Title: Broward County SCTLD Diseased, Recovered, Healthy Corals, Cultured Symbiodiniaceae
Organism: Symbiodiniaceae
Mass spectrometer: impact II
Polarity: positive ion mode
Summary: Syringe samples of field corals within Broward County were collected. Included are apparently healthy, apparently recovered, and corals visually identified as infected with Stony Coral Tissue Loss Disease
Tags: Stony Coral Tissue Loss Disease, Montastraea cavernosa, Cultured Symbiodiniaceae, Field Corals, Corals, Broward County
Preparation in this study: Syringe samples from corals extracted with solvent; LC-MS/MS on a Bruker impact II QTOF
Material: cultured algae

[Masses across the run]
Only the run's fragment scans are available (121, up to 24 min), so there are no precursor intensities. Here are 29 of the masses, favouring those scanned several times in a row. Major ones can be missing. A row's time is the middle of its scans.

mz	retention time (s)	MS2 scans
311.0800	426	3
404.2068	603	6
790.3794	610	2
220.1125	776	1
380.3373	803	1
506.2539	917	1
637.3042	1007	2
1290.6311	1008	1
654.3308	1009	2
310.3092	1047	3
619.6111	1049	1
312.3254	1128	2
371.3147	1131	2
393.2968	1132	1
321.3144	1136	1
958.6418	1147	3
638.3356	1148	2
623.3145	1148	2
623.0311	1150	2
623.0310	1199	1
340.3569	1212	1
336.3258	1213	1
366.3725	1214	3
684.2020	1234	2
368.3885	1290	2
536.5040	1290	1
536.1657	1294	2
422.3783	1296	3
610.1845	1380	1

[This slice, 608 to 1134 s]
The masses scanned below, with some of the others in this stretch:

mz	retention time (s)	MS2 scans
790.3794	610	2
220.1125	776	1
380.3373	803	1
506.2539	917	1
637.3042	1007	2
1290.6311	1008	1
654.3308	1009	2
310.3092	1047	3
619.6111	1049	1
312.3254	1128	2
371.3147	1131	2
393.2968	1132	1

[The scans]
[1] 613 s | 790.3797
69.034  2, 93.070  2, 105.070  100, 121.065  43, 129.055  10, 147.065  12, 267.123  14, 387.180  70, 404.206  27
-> Likely formula C22H26O6 ([2M+NH4]+, ion C44H56NO12+). This ion alone may not settle the call. Estimated probability 0.73.
Peak formulas, by exact mass: m/z 105.070 C8H9+ | m/z 121.065 C8H9O+ | m/z 129.055 C6H9O3+ | m/z 147.065 C6H11O4+ | m/z 267.123 C14H19O5+ | m/z 387.180 C22H27O6+ | m/z 404.206 C22H30NO6+

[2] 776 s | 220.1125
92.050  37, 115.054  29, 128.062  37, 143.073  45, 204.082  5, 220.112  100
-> [M+H]+ of C16H13N, probably N-phenyl-2H-naphthalen-1-imine, C1=Cc2ccccc2C(=Nc2ccccc2)C1. Estimated probability 0.72. Likely class: Naphthalenes.
Peak formulas, by exact mass: m/z 92.050 C6H6N+ loss of C10H8 | m/z 115.054 C9H7+ loss of C7H7N | m/z 220.112 precursor
Candidates for C16H13N [M+H]+, with the chance of each: N-phenyl-2H-naphthalen-1-imine, C1=Cc2ccccc2C(=Nc2ccccc2)C1: 0.72 | N-phenyl-1H-naphthalen-2-imine, C1=Cc2ccccc2CC1=Nc1ccccc1: 0.06 | something else: 0.22

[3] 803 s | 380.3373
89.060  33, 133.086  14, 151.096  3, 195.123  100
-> [M+NH4]+ of C20H42O5; a weak lead is 3,6,9,12-Tetraoxatetracosan-1-ol, CCCCCCCCCCCCOCCOCCOCCOCCO or something close to it. Estimated probability 0.68. Likely class: Organooxygen compounds.
Peak formulas, by exact mass: m/z 195.123 C8H19O5+ loss of C12H27N

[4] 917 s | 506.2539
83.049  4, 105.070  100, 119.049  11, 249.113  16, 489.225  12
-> Likely formula C30H32O6 ([M+NH4]+, ion C30H36NO6+). A better scan would help confirm this. Estimated probability 0.82.
Peak formulas, by exact mass: m/z 105.070 C8H9+ | m/z 119.049 C8H7O+ | m/z 249.113 C14H17O4+ | m/z 489.225 C30H33O6+ loss of NH3

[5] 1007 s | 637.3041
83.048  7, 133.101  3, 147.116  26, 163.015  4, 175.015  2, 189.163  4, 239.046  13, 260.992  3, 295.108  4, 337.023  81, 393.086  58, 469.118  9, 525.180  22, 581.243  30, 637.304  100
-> Tentatively CC(C)(C)c1ccc(OP2(=O)OCC3(CO2)COP(=O)(Oc2ccc(C(C)(C)C)cc2C(C)(C)C)OC3)c(C(C)(C)C)c1 (C33H50O8P2, [M+H]+). Estimated probability 0.64.
Peak formulas, by exact mass: m/z 83.048 C5H7O+ | m/z 147.116 C11H15+ | m/z 163.015 C5H8O4P+ | m/z 189.163 C14H21+ | m/z 239.046 C11H12O4P+ | m/z 393.086 C15H23O8P2+ | m/z 469.118 C21H27O8P2+ loss of C12H24 | m/z 525.180 C25H35O8P2+ loss of C8H16 | m/z 581.243 C29H43O8P2+ loss of C4H8 | m/z 637.304 precursor
Candidates for C33H50O8P2 [M+H]+, with the chance of each: CC(C)(C)c1ccc(OP2(=O)OCC3(CO2)COP(=O)(Oc2ccc(C(C)(C)C)cc2C(C)(C)C)OC3)c(C(C)(C)C)c1: 0.64 | something else: 0.36

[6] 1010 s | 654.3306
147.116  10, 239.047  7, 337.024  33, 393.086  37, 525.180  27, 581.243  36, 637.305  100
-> Elutes with scan 5, and the two masses fit one molecule, C33H50O8P2, as [M+H]+ there and [M+NH4]+ here. Tentatively CC(C)(C)c1ccc(OP2(=O)OCC3(CO2)COP(=O)(Oc2ccc(C(C)(C)C)cc2C(C)(C)C)OC3)c(C(C)(C)C)c1 (C33H50O8P2, [M+NH4]+). Estimated probability 0.66. Likely class: Organic phosphoric acids and derivatives.
Peak formulas, by exact mass: m/z 147.116 C11H15+ | m/z 393.086 C15H23O8P2+ | m/z 525.180 C25H35O8P2+ loss of C8H19N | m/z 581.243 C29H43O8P2+ loss of C4H11N | m/z 637.305 C33H51O8P2+ loss of NH3
Candidates for C33H50O8P2 [M+NH4]+, with the chance of each: CC(C)(C)c1ccc(OP2(=O)OCC3(CO2)COP(=O)(Oc2ccc(C(C)(C)C)cc2C(C)(C)C)OC3)c(C(C)(C)C)c1: 0.66 | something else: 0.34

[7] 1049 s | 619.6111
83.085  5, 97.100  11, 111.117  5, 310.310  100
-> Tentative composition C40H79N2O2+. Estimated probability 0.63.
Peak formulas, by exact mass: m/z 83.085 C6H11+ | m/z 97.100 C7H13+ | m/z 111.117 C8H15+ | m/z 310.310 C20H40NO+

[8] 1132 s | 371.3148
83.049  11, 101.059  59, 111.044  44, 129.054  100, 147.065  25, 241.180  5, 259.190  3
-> Ion formula C22H43O4+; adduct and structure open. A better scan would help confirm this. Estimated probability 0.97.
Peak formulas, by exact mass: m/z 83.049 C5H7O+ | m/z 101.059 C5H9O2+ | m/z 111.044 C6H7O2+ | m/z 129.054 C6H9O3+ | m/z 147.065 C6H11O4+ | m/z 241.180 C14H25O3+ loss of C8H18O

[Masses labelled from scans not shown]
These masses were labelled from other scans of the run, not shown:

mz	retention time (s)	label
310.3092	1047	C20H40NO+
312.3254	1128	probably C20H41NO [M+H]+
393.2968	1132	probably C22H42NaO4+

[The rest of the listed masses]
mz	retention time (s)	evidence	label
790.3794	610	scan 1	probably C22H26O6 [2M+NH4]+
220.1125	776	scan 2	likely N-phenyl-2H-naphthalen-1-imine, C16H13N [M+H]+
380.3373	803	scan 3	tentatively 3,6,9,12-Tetraoxatetracosan-1-ol or an isomer, C20H42O5 [M+NH4]+, usually a lab contaminant
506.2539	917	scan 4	probably C30H32O6 [M+NH4]+
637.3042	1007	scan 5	tentatively CC(C)(C)c1ccc(OP2(=O)OCC3(CO2)COP(=O)(Oc2ccc(C(C)(C)C)cc2C(C)(C)C)OC3)c(C(C)(C)C)c1, C33H50O8P2 [M+H]+, usually a lab contaminant
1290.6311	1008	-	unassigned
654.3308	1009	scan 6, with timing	probably [M+NH4]+ of the molecule that gives 637.3042 (C33H50O8P2), usually a lab contaminant
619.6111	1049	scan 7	tentatively C40H79N2O2+
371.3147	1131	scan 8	probably C22H43O4+

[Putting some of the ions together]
- At 1007 s, 2 masses probably come from one molecule, tentatively CC(C)(C)c1ccc(OP2(=O)OCC3(CO2)COP(=O)(Oc2ccc(C(C)(C)C)cc2C(C)(C)C)OC3)c(C(C)(C)C)c1 (C33H50O8P2), usually a lab contaminant: 637.3042 [M+H]+ and 654.3308 [M+NH4]+.